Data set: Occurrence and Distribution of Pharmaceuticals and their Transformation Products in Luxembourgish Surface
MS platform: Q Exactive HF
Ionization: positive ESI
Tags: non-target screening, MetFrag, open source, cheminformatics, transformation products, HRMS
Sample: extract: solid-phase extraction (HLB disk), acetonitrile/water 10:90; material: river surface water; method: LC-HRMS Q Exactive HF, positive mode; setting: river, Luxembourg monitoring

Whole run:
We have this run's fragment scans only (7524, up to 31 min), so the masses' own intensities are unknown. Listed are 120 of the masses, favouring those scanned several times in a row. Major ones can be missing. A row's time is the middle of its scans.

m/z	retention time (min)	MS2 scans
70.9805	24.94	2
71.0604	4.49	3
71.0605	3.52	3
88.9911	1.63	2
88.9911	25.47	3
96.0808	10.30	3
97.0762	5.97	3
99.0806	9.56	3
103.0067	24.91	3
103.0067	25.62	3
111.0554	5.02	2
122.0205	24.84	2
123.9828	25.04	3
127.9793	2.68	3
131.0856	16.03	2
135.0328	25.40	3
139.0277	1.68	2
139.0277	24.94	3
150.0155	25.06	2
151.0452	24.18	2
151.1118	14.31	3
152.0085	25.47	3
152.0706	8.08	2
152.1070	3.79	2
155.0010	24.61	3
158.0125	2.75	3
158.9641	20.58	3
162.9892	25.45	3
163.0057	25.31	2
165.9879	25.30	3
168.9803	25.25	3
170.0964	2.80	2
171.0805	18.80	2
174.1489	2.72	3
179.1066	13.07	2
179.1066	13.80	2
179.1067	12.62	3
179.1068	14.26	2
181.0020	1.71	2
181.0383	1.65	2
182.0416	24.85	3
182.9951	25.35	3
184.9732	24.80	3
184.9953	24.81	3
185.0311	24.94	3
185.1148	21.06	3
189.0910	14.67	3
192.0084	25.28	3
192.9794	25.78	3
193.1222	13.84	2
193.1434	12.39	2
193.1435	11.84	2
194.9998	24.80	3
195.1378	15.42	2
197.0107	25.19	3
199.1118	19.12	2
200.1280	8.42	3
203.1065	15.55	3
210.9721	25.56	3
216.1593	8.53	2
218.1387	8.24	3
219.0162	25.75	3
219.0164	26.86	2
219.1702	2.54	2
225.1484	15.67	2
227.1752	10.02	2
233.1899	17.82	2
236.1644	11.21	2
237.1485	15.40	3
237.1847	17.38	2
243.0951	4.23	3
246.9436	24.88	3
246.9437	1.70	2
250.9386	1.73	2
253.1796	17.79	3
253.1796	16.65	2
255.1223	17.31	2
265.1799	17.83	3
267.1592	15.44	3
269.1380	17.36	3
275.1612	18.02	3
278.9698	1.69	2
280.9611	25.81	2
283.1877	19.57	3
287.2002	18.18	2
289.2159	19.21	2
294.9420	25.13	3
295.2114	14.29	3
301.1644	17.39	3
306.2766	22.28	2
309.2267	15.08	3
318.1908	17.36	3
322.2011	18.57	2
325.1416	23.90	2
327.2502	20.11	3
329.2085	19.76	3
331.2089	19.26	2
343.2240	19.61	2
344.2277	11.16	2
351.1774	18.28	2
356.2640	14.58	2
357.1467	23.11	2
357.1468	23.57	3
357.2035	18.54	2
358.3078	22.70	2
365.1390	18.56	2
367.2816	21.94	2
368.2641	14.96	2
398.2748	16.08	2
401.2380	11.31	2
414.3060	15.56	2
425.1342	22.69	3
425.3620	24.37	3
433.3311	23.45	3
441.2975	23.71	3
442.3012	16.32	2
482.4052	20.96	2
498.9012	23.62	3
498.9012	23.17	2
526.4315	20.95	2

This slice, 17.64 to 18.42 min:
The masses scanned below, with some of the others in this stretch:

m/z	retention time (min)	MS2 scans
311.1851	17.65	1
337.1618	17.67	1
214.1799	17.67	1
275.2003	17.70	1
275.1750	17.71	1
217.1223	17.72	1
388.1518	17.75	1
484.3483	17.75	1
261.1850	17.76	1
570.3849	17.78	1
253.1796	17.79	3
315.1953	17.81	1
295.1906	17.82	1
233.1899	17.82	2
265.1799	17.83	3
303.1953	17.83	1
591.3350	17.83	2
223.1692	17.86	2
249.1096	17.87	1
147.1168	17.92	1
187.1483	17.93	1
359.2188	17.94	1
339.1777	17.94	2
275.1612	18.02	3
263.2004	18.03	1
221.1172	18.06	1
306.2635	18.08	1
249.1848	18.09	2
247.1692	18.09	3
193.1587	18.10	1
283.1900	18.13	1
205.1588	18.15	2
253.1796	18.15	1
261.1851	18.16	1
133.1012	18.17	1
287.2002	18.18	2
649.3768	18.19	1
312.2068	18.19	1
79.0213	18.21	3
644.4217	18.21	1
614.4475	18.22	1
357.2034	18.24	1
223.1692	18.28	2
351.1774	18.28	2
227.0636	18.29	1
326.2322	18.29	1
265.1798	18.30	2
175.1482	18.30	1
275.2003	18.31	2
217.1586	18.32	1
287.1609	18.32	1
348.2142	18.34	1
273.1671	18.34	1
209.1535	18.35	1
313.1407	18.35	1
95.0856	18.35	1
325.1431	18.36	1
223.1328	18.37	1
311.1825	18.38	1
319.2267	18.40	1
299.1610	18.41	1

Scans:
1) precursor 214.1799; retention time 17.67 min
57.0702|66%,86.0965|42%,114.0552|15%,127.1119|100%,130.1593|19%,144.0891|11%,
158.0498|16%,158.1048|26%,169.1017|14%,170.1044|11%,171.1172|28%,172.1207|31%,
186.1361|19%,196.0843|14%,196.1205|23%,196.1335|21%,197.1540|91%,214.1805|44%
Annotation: Likely formula C12H23NO2 ([M+H]+, ion C12H24NO2+).
Fragment ions: 57.0702 C4H9+; 86.0965 C5H12N+; 114.0552 C5H8NO2+; 127.1119 C8H15O+ loss of C4H9NO; 130.1593 C8H20N+ loss of C4H4O2; 197.1540 C12H21O2+ loss of NH3; 214.1805 C12H24NO2+ precursor

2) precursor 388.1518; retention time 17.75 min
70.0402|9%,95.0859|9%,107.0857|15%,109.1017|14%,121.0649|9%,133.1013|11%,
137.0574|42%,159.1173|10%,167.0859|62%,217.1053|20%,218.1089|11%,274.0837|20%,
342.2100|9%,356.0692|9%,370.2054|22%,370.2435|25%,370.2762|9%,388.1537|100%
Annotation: Fragments with one fitting formula: 159.1173 C12H15+, 133.1013 C10H13+, 121.0649 C8H9O+, 109.1017 C8H13+, 107.0857 C8H11+, 95.0859 C7H11+.

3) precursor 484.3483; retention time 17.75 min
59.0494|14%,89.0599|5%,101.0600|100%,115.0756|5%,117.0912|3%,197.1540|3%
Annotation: Likely formula C23H46O9 ([M+NH4]+, ion C23H50NO9+).
Fragment ions: 59.0494 C3H7O+; 89.0599 C4H9O2+; 101.0600 C5H9O2+; 115.0756 C6H11O2+

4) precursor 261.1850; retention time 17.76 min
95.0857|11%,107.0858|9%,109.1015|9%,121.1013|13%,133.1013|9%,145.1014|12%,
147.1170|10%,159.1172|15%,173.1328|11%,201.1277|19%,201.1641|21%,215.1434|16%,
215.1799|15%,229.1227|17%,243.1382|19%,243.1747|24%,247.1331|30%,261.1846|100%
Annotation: The ion is C17H25O2+.
Fragment ions: 95.0857 C7H11+; 107.0858 C8H11+; 109.1015 C8H13+; 121.1013 C9H13+; 133.1013 C10H13+; 145.1014 C11H13+; 147.1170 C11H15+; 159.1172 C12H15+; 173.1328 C13H17+ loss of C4H8O2; 201.1277 C14H17O+ loss of C3H8O; 201.1641 C15H21+ loss of C2H4O2; 215.1434 C15H19O+ loss of C2H6O; 215.1799 C16H23+ loss of CH2O2; 243.1747 C17H23O+ loss of H2O; 261.1846 C17H25O2+ precursor

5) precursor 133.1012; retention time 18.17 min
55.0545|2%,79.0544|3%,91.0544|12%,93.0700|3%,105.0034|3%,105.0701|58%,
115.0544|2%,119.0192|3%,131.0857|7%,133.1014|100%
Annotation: The ion is C10H13+.
Fragment ions: 79.0544 C6H7+ loss of C4H6; 91.0544 C7H7+ loss of C3H6; 93.0700 C7H9+ loss of C3H4; 105.0701 C8H9+ loss of C2H4; 133.1014 C10H13+ precursor

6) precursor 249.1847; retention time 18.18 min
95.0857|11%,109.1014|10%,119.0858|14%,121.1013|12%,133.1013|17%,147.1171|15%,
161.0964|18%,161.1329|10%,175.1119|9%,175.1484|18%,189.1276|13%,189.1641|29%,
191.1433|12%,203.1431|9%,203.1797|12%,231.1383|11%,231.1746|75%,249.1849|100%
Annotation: Likely formula C16H24O2 ([M+H]+, ion C16H25O2+).
Fragment ions: 95.0857 C7H11+; 109.1014 C8H13+; 119.0858 C9H11+; 121.1013 C9H13+; 133.1013 C10H13+; 147.1171 C11H15+; 161.0964 C11H13O+ loss of C5H12O; 161.1329 C12H17+ loss of C4H8O2; 175.1119 C12H15O+ loss of C4H10O; 175.1484 C13H19+ loss of C3H6O2; 189.1276 C13H17O+ loss of C3H8O; 189.1641 C14H21+ loss of C2H4O2; 191.1433 C13H19O+ loss of C3H6O; 203.1431 C14H19O+ loss of C2H6O; 203.1797 C15H23+ loss of CH2O2; 231.1746 C16H23O+ loss of H2O; 249.1849 C16H25O2+ precursor

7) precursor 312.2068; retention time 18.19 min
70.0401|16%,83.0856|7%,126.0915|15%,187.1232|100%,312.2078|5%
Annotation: The ion is C19H26N3O+.
Fragment ions: 83.0856 C6H11+; 126.0915 C7H12NO+; 187.1232 C12H15N2+; 312.2078 C19H26N3O+ precursor

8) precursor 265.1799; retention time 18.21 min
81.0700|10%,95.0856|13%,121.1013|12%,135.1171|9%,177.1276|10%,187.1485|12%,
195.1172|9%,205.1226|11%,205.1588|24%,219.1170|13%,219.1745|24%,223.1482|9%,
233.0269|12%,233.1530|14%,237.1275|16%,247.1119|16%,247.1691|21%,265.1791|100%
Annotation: The ion is C16H25O3+.
Fragment ions: 81.0700 C6H9+; 95.0856 C7H11+; 121.1013 C9H13+; 135.1171 C10H15+; 177.1276 C12H17O+ loss of C4H8O2; 187.1485 C14H19+ loss of C2H6O3; 195.1172 C15H15+; 205.1226 C13H17O2+ loss of C3H8O; 205.1588 C14H21O+ loss of C2H4O2; 219.1745 C15H23O+ loss of CH2O2; 233.1530 C15H21O2+ loss of CH4O; 247.1691 C16H23O2+ loss of H2O; 265.1791 C16H25O3+ precursor

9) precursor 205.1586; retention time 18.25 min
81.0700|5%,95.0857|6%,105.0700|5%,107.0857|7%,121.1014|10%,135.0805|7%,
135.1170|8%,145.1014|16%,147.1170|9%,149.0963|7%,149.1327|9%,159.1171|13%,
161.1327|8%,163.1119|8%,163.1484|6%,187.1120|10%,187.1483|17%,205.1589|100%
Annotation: The ion is C14H21O+.
Fragment ions: 81.0700 C6H9+; 95.0857 C7H11+; 105.0700 C8H9+; 107.0857 C8H11+ loss of C6H10O; 121.1014 C9H13+ loss of C5H8O; 135.0805 C9H11O+ loss of C5H10; 135.1170 C10H15+ loss of C4H6O; 145.1014 C11H13+ loss of C3H8O; 147.1170 C11H15+ loss of C3H6O; 149.0963 C10H13O+ loss of C4H8; 149.1327 C11H17+ loss of C3H4O; 159.1171 C12H15+ loss of C2H6O; 161.1327 C12H17+ loss of C2H4O; 163.1119 C11H15O+ loss of C3H6; 163.1484 C12H19+ loss of C2H2O; 187.1483 C14H19+ loss of H2O; 205.1589 C14H21O+ precursor

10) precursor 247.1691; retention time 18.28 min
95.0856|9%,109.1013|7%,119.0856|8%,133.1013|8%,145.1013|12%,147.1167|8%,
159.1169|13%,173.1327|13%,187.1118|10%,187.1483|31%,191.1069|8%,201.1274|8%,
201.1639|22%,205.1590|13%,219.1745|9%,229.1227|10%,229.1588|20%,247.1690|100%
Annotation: The ion is C16H23O2+.
Fragment ions: 95.0856 C7H11+; 109.1013 C8H13+; 119.0856 C9H11+; 133.1013 C10H13+; 145.1013 C11H13+; 147.1167 C11H15+; 159.1169 C12H15+ loss of C4H8O2; 173.1327 C13H17+ loss of C3H6O2; 187.1118 C13H15O+ loss of C3H8O; 187.1483 C14H19+ loss of C2H4O2; 191.1069 C12H15O2+ loss of C4H8; 201.1274 C14H17O+ loss of C2H6O; 201.1639 C15H21+ loss of CH2O2; 205.1590 C14H21O+ loss of C2H2O; 219.1745 C15H23O+ loss of CO; 229.1588 C16H21O+ loss of H2O; 247.1690 C16H23O2+ precursor

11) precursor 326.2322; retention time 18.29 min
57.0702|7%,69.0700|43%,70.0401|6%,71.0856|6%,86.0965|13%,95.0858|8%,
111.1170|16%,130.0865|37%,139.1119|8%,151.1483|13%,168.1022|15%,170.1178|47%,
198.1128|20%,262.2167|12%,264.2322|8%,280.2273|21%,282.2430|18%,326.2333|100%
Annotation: The ion is C18H32NO4+.
Fragment ions: 57.0702 C4H9+; 69.0700 C5H9+; 71.0856 C5H11+; 86.0965 C5H12N+; 95.0858 C7H11+; 111.1170 C8H15+; 130.0865 C6H12NO2+; 139.1119 C9H15O+; 151.1483 C11H19+; 168.1022 C9H14NO2+; 170.1178 C9H16NO2+; 198.1128 C10H16NO3+; 262.2167 C17H28NO+ loss of CH2O2 + H2O; 264.2322 C17H30NO+ loss of CH2O3; 280.2273 C17H30NO2+ loss of CH2O2; 282.2430 C17H32NO2+ loss of CO2; 326.2333 C18H32NO4+ precursor

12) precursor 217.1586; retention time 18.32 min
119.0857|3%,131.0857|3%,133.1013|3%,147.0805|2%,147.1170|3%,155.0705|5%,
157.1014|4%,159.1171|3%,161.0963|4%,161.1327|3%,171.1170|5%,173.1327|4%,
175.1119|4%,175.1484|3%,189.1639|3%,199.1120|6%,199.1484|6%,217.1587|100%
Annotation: The ion is C15H21O+.
Fragment ions: 119.0857 C9H11+ loss of C6H10O; 131.0857 C10H11+ loss of C5H10O; 133.1013 C10H13+ loss of C5H8O; 147.0805 C10H11O+ loss of C5H10; 147.1170 C11H15+ loss of C4H6O; 157.1014 C12H13+ loss of C3H8O; 159.1171 C12H15+ loss of C3H6O; 161.0963 C11H13O+ loss of C4H8; 161.1327 C12H17+ loss of C3H4O; 171.1170 C13H15+ loss of C2H6O; 173.1327 C13H17+ loss of C2H4O; 175.1119 C12H15O+ loss of C3H6; 175.1484 C13H19+ loss of C2H2O; 189.1639 C14H21+ loss of CO; 199.1484 C15H19+ loss of H2O; 217.1587 C15H21O+ precursor

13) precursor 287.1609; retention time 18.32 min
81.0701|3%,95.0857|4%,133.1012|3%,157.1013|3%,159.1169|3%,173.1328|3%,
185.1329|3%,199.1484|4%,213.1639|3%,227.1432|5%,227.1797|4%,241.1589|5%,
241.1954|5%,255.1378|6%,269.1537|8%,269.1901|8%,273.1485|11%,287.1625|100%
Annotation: Tentative composition C16H24NaO3+. This ion alone may not settle the call.
Fragment ions: 81.0701 C6H9+; 95.0857 C7H11+; 133.1012 C10H13+; 157.1013 C12H13+; 159.1169 C12H15+; 173.1328 C13H17+; 185.1329 C14H17+; 199.1484 C15H19+; 213.1639 C16H21+; 227.1432 C16H19O+; 287.1625 C16H24NaO3+ precursor

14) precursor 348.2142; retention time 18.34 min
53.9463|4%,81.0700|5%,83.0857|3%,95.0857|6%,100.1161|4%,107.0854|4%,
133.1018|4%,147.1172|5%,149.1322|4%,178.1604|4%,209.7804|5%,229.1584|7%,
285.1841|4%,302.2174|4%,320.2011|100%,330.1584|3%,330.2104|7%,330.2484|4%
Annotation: Fragments with one fitting formula: 95.0857 C7H11+, 81.0700 C6H9+.

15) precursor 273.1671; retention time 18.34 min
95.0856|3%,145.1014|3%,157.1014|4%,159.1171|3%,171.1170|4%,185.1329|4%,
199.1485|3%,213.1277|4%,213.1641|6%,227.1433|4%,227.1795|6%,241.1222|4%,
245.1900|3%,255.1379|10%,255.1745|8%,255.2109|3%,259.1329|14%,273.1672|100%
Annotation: Fragments with one fitting formula: 171.1170 C13H15+, 159.1171 C12H15+, 157.1014 C12H13+, 145.1014 C11H13+, 95.0856 C7H11+.

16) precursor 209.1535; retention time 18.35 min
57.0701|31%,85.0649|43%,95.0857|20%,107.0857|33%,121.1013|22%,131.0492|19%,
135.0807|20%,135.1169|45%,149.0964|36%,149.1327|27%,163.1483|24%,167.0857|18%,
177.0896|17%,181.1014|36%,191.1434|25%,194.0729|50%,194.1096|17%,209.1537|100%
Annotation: The ion is C13H21O2+.
Fragment ions: 57.0701 C4H9+; 85.0649 C5H9O+; 95.0857 C7H11+; 107.0857 C8H11+; 121.1013 C9H13+ loss of C4H8O2; 135.0807 C9H11O+ loss of C4H10O; 135.1169 C10H15+ loss of C3H6O2; 149.0964 C10H13O+ loss of C3H8O; 149.1327 C11H17+ loss of C2H4O2; 163.1483 C12H19+ loss of CH2O2; 191.1434 C13H19O+ loss of H2O; 209.1537 C13H21O2+ precursor

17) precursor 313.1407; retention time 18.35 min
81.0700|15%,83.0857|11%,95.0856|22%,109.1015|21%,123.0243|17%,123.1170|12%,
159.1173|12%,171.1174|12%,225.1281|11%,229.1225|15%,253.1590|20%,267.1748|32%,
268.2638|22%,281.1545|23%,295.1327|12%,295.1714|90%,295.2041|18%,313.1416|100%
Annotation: The ion is C17H22NaO4+. This ion alone may not settle the call.

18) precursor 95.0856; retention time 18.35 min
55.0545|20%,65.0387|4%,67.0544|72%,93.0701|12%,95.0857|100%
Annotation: The ion is C7H11+.
Fragment ions: 55.0545 C4H7+ loss of C3H4; 65.0387 C5H5+ loss of C2H6; 67.0544 C5H7+ loss of C2H4; 95.0857 C7H11+ precursor

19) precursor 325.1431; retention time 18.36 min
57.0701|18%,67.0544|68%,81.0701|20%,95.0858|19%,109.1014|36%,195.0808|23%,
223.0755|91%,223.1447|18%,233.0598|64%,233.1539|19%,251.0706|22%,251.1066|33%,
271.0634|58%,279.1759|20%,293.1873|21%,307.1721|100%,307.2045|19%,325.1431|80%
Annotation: The ion is C20H21O4+. This scan alone may not settle the call.
Fragment ions: 57.0701 C4H9+; 67.0544 C5H7+; 81.0701 C6H9+; 95.0858 C7H11+; 109.1014 C8H13+; 195.0808 C14H11O+; 223.0755 C15H11O2+; 251.0706 C16H11O3+ loss of C4H10O; 251.1066 C17H15O2+ loss of C3H6O2; 325.1431 C20H21O4+ precursor

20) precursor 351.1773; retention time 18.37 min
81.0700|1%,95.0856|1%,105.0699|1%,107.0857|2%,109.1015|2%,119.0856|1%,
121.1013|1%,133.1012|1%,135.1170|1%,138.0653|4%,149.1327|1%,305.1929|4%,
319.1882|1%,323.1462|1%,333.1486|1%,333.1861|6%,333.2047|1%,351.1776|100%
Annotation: Tentative composition C14H27N2O8+. The call may need more than this one scan.

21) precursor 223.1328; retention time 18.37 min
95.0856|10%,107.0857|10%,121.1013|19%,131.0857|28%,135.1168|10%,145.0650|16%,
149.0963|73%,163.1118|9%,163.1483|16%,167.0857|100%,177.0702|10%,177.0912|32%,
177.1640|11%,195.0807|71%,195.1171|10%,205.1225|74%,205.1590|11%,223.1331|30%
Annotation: The ion is C13H19O3+.
Fragment ions: 95.0856 C7H11+; 107.0857 C8H11+; 121.1013 C9H13+; 131.0857 C10H11+ loss of C3H8O3; 135.1168 C10H15+ loss of C3H4O3; 145.0650 C10H9O+; 149.0963 C10H13O+ loss of C3H6O2; 163.1118 C11H15O+ loss of C2H4O2; 177.0912 C11H13O2+ loss of C2H6O; 205.1225 C13H17O2+ loss of H2O; 223.1331 C13H19O3+ precursor

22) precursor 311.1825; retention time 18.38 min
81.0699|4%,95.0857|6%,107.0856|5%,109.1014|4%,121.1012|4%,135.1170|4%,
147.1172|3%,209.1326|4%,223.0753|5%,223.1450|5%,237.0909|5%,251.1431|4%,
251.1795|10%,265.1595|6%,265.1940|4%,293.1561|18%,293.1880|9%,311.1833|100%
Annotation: Fragments with one fitting formula: 147.1172 C11H15+, 135.1170 C10H15+, 121.1012 C9H13+, 109.1014 C8H13+, 107.0856 C8H11+, 95.0857 C7H11+, 81.0699 C6H9+.

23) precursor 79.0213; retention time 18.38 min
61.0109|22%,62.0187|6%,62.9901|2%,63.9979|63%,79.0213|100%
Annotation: [M+H]+ of C2H6OS: Dimethyl sulfoxide, C[S+](C)[O-].
Fragment ions: 61.0109 C2H5S+ loss of H2O; 79.0213 C2H7OS+ precursor
Candidates for C2H6OS [M+H]+, with the chance of each: 0.90 Dimethyl sulfoxide, C[S+](C)[O-]; 0.10 none of these

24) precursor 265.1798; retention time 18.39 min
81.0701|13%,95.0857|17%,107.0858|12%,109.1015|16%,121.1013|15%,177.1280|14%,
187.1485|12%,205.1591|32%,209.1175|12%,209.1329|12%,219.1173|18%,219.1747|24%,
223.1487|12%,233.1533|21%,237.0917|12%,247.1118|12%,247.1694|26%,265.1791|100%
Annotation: The ion is C16H25O3+.
Fragment ions: 81.0701 C6H9+; 95.0857 C7H11+; 107.0858 C8H11+; 109.1015 C8H13+; 121.1013 C9H13+; 177.1280 C12H17O+ loss of C4H8O2; 187.1485 C14H19+ loss of C2H6O3; 205.1591 C14H21O+ loss of C2H4O2; 209.1175 C12H17O3+ loss of C4H8; 219.1747 C15H23O+ loss of CH2O2; 233.1533 C15H21O2+ loss of CH4O; 247.1694 C16H23O2+ loss of H2O; 265.1791 C16H25O3+ precursor

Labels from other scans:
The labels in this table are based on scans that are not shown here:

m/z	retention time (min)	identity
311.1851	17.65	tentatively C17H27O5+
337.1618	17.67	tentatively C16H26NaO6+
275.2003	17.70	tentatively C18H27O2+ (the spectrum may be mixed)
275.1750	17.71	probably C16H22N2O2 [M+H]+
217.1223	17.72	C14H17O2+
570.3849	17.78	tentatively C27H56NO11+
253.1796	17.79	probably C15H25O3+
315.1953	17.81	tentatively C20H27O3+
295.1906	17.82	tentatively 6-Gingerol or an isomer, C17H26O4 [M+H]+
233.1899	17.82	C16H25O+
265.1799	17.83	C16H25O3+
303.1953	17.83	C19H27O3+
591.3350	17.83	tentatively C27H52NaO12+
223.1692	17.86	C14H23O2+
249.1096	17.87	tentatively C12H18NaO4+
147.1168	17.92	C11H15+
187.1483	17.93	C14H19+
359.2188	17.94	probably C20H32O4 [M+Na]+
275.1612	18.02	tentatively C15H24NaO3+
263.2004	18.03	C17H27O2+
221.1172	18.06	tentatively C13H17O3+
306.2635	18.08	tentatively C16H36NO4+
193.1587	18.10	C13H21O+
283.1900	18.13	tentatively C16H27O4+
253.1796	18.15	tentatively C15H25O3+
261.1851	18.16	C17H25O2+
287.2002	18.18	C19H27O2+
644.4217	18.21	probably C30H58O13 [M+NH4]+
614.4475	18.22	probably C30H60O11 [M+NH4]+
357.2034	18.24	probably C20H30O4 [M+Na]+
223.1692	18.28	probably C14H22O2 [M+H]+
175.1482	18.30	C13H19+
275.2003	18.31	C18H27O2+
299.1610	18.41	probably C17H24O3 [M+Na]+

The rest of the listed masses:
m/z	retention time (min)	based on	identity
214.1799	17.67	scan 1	probably C12H23NO2 [M+H]+
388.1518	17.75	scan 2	unassigned
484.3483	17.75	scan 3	probably C23H46O9 [M+NH4]+
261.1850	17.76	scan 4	C17H25O2+
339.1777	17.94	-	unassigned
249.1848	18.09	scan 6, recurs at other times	probably C16H24O2 [M+H]+ (perhaps background, or a peak's tail)
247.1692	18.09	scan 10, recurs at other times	C16H23O2+ (perhaps background, or a peak's tail)
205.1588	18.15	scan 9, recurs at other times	C14H21O+ (perhaps background, or a peak's tail)
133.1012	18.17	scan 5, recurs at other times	C10H13+ (perhaps background, or a peak's tail)
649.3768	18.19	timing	probably [M+Na]+ of the molecule that gives 644.4217 (C30H58O13)
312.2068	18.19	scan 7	C19H26N3O+
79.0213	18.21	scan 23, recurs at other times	Dimethyl sulfoxide, C2H6OS [M+H]+, usually a lab contaminant (perhaps background, or a peak's tail)
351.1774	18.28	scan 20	tentatively C14H27N2O8+
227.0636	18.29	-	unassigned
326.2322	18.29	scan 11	C18H32NO4+
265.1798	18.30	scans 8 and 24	C16H25O3+
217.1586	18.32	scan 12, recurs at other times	C15H21O+ (perhaps background, or a peak's tail)
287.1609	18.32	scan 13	tentatively C16H24NaO3+
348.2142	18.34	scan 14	unassigned
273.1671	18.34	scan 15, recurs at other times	unassigned (perhaps background, or a peak's tail)
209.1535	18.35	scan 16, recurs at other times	C13H21O2+ (perhaps background, or a peak's tail)
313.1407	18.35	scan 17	probably C17H22NaO4+
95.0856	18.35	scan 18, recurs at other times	C7H11+ (perhaps background, or a peak's tail)
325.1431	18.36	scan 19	probably C20H21O4+
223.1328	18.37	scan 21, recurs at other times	C13H19O3+ (perhaps background, or a peak's tail)
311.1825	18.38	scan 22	unassigned
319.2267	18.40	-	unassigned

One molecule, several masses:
- At 18.21 min, 2 masses probably come from one molecule, C30H58O13: 644.4217 [M+NH4]+ and 649.3768 [M+Na]+.